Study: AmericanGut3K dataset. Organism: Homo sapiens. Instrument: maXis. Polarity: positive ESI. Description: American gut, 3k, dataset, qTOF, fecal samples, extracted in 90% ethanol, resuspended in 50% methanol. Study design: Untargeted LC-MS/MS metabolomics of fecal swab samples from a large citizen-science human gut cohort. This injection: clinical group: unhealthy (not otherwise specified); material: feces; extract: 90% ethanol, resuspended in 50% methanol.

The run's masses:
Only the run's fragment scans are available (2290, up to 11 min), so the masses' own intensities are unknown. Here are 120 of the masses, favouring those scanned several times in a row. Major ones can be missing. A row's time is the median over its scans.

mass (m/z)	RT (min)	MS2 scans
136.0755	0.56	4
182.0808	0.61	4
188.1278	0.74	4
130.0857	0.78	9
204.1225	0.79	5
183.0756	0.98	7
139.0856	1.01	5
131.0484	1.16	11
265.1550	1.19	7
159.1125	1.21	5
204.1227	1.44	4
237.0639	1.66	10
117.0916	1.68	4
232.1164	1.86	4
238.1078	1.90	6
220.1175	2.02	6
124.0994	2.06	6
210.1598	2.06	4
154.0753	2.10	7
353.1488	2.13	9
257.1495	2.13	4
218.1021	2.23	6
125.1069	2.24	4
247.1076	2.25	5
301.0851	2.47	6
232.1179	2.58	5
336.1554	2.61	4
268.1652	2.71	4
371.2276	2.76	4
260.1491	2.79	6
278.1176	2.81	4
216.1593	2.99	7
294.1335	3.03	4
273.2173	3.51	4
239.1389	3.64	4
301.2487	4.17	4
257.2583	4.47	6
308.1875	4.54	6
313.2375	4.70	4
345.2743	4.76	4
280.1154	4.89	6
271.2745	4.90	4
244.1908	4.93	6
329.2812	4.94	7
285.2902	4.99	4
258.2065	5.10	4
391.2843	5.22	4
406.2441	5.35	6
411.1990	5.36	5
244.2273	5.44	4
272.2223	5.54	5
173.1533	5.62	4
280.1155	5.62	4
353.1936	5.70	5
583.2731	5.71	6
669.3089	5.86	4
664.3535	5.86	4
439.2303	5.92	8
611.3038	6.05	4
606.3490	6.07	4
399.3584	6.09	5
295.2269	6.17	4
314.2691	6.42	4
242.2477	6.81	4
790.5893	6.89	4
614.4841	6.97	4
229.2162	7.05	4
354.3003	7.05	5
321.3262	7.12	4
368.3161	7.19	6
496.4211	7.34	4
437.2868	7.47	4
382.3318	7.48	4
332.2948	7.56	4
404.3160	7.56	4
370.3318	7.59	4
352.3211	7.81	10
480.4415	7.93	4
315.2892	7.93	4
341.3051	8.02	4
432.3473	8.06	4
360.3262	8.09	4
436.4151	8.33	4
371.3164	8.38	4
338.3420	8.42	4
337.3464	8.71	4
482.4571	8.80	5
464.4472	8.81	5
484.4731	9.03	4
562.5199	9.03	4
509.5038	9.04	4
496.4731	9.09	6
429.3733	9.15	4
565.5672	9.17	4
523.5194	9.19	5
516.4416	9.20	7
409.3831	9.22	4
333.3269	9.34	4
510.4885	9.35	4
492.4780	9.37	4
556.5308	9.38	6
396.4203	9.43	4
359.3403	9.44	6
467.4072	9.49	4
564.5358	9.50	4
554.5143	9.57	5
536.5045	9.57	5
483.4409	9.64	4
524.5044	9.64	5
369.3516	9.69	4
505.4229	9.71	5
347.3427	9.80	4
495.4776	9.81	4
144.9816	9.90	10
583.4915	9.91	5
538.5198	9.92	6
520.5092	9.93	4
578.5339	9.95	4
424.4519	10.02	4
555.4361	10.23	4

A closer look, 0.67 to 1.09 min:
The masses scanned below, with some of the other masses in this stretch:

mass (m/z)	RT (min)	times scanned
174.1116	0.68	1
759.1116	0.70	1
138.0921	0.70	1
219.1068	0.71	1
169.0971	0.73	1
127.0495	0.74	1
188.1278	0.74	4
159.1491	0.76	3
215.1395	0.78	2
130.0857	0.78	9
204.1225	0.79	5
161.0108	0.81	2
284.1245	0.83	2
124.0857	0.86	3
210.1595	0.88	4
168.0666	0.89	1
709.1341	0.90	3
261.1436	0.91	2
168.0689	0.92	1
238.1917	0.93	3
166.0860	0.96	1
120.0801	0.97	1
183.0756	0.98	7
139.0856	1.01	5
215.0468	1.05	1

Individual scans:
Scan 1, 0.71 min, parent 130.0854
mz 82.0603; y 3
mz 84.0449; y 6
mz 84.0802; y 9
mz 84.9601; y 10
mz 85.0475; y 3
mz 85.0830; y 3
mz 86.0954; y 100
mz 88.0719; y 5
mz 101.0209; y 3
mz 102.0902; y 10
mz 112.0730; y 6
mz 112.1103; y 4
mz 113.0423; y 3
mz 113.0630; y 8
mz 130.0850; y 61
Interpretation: Losses from the precursor: CO2 to 86.0954. Small ions: 84.0802 C5H10N+.

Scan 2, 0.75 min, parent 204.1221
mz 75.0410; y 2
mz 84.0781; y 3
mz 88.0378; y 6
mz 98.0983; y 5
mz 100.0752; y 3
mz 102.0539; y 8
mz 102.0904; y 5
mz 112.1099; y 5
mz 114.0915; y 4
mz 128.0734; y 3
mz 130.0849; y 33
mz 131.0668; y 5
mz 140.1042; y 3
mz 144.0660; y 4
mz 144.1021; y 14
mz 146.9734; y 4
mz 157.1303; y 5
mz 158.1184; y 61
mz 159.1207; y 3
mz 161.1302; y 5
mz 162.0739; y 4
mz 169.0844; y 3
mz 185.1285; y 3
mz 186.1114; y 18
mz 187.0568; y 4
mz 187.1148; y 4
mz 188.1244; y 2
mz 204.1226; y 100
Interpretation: The ion is C9H18NO4+. This scan alone may not settle the call.
Assigned peaks:
- 100.0752: C5H10NO+
- 102.0539: C4H8NO2+
- 102.0904: C5H12NO+
- 114.0915: C6H12NO+
- 130.0849: C6H12NO2+
- 144.0660: C6H10NO3+
- 144.1021: C7H14NO2+
- 169.0844: C9H13O3+
- 186.1114: C9H16NO3+
- 204.1226: precursor

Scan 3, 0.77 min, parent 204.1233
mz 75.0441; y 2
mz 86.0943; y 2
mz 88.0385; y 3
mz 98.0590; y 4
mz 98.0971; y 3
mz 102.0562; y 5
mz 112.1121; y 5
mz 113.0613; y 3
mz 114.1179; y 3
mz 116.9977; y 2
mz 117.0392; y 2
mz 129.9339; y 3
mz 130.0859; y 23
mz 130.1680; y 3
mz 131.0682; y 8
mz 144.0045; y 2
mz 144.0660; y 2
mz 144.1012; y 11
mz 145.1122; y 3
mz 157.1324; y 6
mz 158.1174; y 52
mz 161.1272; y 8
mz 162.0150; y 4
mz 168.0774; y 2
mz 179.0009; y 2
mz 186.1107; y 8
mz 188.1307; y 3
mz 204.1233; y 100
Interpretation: The ion is C9H18NO4+. Class: Carboxylic acids and derivatives.
Assigned peaks:
- 88.0385: C3H6NO2+
- 98.0590: C5H8NO+
- 98.0971: C6H12N+
- 112.1121: C7H14N+
- 130.0859: C6H12NO2+
- 144.1012: C7H14NO2+
- 158.1174: C8H16NO2+
- 204.1233: precursor

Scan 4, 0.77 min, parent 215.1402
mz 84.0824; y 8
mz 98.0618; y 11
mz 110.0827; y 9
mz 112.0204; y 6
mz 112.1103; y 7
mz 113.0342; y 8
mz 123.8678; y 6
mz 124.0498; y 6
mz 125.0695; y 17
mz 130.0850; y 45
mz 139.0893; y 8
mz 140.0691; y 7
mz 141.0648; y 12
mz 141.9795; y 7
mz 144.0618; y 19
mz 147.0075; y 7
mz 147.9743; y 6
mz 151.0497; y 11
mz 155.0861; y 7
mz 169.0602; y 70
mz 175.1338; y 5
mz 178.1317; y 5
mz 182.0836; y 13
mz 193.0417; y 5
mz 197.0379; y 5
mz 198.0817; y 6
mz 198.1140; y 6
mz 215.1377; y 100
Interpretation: Small ions: 113.0342 C4H5N2O2+.

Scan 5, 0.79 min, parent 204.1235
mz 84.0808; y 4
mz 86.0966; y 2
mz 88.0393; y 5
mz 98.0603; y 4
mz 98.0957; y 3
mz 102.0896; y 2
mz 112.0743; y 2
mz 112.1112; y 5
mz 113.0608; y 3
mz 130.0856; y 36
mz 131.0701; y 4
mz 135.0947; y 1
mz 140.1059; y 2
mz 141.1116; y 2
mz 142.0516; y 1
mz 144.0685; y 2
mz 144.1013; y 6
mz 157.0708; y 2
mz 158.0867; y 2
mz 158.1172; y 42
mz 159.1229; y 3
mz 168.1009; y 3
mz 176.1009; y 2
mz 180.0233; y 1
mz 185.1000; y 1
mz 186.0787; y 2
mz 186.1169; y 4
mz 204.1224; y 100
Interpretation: The ion is C9H18NO4+. Class: Carboxylic acids and derivatives.
Assigned peaks:
- 84.0808: C5H10N+
- 86.0966: C5H12N+
- 88.0393: C3H6NO2+
- 98.0603: C5H8NO+
- 98.0957: C6H12N+
- 112.0743: C6H10NO+
- 112.1112: C7H14N+
- 130.0856: C6H12NO2+
- 131.0701: C6H11O3+
- 144.1013: C7H14NO2+
- 158.1172: C8H16NO2+
- 168.1009: C9H14NO2+
- 204.1224: precursor

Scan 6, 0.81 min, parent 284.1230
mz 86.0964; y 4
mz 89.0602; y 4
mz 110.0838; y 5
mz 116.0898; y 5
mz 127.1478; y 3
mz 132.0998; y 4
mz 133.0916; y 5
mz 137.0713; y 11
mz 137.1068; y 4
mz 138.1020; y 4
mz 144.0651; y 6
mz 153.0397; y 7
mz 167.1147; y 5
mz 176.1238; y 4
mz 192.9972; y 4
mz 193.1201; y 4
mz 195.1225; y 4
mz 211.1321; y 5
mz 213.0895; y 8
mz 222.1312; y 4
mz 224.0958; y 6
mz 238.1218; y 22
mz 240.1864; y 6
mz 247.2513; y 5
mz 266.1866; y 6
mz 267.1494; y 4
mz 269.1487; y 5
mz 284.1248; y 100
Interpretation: Small ions: 144.0651 C6H10NO3+, 138.1020 C7H12N3+, 137.1068 C8H13N2+, 86.0964 C5H12N+. Commonly read as 86.0964 (leucine or isoleucine immonium), though other structures fit.

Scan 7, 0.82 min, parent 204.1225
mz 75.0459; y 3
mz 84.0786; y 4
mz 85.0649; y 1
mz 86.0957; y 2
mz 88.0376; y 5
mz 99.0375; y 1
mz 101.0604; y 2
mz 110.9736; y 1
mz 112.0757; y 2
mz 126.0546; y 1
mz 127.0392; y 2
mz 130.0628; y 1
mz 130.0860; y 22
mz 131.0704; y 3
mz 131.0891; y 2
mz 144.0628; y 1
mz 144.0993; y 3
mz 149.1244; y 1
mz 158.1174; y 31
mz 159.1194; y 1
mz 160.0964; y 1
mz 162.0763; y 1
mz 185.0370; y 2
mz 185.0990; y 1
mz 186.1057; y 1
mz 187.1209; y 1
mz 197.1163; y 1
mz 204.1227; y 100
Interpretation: The ion is C9H18NO4+. Class: Carboxylic acids and derivatives.
Assigned peaks:
- 86.0957: C5H12N+
- 112.0757: C6H10NO+
- 127.0392: C6H7O3+
- 130.0860: C6H12NO2+
- 131.0704: C6H11O3+
- 158.1174: C8H16NO2+
- 204.1227: precursor

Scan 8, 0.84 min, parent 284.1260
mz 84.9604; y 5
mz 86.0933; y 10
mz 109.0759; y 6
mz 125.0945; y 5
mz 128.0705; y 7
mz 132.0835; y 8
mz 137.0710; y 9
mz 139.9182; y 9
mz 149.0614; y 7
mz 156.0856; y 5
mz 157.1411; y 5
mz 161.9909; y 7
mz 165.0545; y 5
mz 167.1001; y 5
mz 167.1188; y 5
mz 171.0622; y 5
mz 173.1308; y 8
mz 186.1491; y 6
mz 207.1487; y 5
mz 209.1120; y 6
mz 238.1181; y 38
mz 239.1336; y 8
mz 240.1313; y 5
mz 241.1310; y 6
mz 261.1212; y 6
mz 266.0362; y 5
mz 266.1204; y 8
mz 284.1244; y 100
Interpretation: Losses from the precursor: H3PO4 to 186.1491. Small ions: 137.0710 C7H9N2O+, 128.0705 C6H10NO2+, 109.0759 C6H9N2+.

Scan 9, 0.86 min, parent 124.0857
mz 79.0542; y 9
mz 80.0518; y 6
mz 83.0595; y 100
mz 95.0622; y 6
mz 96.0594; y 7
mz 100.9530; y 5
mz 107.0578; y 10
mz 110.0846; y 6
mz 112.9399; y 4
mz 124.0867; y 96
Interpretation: Small ions: 83.0595 C4H7N2+, 79.0542 C6H7+.

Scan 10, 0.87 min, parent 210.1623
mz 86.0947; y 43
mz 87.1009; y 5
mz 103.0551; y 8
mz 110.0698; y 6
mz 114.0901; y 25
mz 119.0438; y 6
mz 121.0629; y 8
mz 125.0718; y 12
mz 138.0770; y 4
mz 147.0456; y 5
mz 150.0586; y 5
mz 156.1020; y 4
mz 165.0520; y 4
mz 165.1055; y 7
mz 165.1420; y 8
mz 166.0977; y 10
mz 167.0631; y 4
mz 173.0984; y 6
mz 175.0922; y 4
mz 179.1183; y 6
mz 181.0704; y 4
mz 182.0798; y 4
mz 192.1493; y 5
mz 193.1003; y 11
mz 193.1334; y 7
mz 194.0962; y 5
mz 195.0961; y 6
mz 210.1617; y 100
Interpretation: No annotation.

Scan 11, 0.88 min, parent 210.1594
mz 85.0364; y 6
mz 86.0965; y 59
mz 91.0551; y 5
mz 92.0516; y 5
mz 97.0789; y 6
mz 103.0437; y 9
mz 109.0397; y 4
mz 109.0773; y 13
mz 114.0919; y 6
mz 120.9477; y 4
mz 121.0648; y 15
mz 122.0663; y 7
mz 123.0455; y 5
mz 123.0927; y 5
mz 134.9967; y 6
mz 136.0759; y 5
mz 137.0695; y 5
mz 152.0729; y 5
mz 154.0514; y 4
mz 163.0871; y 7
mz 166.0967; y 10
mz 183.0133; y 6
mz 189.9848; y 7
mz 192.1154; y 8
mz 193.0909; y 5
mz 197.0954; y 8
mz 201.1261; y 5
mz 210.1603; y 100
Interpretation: Small ions: 166.0967 C8H12N3O+, 136.0759 C8H10NO+, 121.0648 C8H9O+, 109.0397 C5H5N2O+, 86.0965 C5H12N+. Commonly read as 86.0965 (leucine or isoleucine immonium), though other structures fit.

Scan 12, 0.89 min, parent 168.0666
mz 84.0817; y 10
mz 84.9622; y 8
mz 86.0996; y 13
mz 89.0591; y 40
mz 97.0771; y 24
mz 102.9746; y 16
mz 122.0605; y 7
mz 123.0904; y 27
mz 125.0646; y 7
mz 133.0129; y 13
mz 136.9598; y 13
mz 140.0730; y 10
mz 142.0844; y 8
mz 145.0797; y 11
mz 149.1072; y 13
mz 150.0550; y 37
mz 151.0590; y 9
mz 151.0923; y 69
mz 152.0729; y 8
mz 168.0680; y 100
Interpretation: Losses from the precursor: H2O to 150.0550, CH2O2 to 122.0605. Small ions: 89.0591 C4H9O2+. Commonly read as 89.0591 (polyethylene glycol unit), though other structures fit.

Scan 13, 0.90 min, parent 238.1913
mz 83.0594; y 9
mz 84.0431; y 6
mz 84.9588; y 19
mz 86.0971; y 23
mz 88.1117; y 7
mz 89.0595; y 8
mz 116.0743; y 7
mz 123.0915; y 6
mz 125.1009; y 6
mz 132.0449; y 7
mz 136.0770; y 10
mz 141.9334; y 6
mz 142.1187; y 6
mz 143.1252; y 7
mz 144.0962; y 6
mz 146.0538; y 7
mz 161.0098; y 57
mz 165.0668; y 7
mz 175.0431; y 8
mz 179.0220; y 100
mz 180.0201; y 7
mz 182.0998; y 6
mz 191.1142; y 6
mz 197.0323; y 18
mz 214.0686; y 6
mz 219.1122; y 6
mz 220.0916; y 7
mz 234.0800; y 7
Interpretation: Small ions: 123.0915 C7H11N2+, 88.1117 C5H14N+.

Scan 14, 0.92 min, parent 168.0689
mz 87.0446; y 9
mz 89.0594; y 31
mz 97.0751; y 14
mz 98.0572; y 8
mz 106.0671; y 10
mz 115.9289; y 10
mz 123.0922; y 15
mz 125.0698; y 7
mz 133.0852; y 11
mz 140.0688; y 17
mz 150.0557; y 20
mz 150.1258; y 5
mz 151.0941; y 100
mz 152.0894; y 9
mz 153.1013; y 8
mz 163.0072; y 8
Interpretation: Small ions: 97.0751 C5H9N2+, 89.0594 C4H9O2+. Commonly read as 89.0594 (polyethylene glycol unit), though other structures fit.

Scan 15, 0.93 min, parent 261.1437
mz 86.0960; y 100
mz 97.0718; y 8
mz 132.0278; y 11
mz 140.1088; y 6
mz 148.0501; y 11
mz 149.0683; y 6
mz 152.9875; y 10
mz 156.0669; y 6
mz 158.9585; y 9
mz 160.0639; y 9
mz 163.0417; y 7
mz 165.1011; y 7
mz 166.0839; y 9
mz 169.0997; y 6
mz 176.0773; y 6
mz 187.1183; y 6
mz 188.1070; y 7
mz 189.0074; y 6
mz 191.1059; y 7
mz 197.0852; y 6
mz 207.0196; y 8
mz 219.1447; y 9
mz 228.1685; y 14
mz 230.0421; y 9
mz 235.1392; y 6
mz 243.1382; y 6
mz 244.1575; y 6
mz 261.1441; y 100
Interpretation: Ion C11H21N2O5+, likely [M+H]+ of C11H20N2O5; structure open. This scan alone may not settle the call.
Assigned peaks:
- 86.0960: C5H12N+
- 132.0278: C4H6NO4+
- 165.1011: C9H13N2O+
- 261.1441: precursor

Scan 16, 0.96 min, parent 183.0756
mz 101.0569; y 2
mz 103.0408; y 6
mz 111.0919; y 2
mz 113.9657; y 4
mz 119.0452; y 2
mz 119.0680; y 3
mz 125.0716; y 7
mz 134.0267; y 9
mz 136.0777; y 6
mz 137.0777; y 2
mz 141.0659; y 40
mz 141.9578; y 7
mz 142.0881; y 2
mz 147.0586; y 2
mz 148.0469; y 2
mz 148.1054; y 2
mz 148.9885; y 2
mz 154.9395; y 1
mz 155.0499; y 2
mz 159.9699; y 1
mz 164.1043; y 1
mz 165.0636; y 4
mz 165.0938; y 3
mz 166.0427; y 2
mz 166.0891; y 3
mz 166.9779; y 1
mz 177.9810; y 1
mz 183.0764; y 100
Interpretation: Losses from the precursor: H2O to 165.0636. Small ions: 141.0659 C6H9N2O2+.

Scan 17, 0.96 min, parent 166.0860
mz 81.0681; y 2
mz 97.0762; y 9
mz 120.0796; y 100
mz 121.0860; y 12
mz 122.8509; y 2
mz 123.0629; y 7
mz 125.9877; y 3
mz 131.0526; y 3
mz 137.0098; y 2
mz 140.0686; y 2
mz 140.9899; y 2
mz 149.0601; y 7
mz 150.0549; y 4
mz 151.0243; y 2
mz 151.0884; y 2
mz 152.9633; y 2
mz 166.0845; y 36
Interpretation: Likely Phenylalanine, NC(Cc1ccccc1)C(=O)O (C9H11NO2, [M+H]+). Class: Carboxylic acids and derivatives. This scan alone may not settle the call.
Possible structures for C9H11NO2 [M+H]+ (probability):
- 0.86 Phenylalanine, NC(Cc1ccccc1)C(=O)O
- 0.14 other
Assigned peaks:
- 120.0796: C8H10N+ phenylalanine immonium
- 149.0601: C9H9O2+
- 150.0549: C8H8NO2+
- 166.0845: precursor

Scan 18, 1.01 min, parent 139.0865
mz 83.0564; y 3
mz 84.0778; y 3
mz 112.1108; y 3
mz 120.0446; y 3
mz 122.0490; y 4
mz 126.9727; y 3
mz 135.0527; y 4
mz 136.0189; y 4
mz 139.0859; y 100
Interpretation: Best ion formula, uncertain: C7H11N2O+.

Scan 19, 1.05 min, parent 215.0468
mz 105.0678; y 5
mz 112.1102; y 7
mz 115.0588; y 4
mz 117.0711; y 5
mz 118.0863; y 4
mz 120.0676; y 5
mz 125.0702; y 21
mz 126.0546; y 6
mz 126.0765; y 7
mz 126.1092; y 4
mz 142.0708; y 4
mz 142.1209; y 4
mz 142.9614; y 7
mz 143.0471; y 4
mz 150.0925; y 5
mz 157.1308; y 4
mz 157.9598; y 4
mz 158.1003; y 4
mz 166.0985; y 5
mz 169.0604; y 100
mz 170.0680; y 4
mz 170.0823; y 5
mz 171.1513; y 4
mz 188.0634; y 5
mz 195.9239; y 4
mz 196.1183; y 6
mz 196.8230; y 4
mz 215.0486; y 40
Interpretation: Small ions: 169.0604 C7H9N2O3+, 126.0546 C6H8NO2+, 125.0702 C6H9N2O+.

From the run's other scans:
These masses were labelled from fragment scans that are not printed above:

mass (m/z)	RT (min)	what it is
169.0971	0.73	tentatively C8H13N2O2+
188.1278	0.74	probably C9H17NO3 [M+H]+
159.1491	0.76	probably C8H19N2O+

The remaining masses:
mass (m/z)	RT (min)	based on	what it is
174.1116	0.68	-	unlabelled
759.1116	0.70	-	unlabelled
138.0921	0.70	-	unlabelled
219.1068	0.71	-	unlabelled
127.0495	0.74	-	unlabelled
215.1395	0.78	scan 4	unlabelled
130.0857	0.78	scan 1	unlabelled
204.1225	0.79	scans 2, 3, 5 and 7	probably C9H18NO4+
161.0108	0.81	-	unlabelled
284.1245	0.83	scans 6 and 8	unlabelled
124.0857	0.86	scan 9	unlabelled
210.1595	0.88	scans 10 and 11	unlabelled
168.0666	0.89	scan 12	unlabelled
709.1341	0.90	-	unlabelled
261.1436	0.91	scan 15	probably C11H20N2O5 [M+H]+
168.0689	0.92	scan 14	unlabelled
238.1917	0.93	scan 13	unlabelled
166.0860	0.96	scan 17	likely Phenylalanine, C9H11NO2 [M+H]+
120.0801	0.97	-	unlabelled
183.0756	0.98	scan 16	unlabelled
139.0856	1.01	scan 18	tentatively C7H11N2O+
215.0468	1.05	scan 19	unlabelled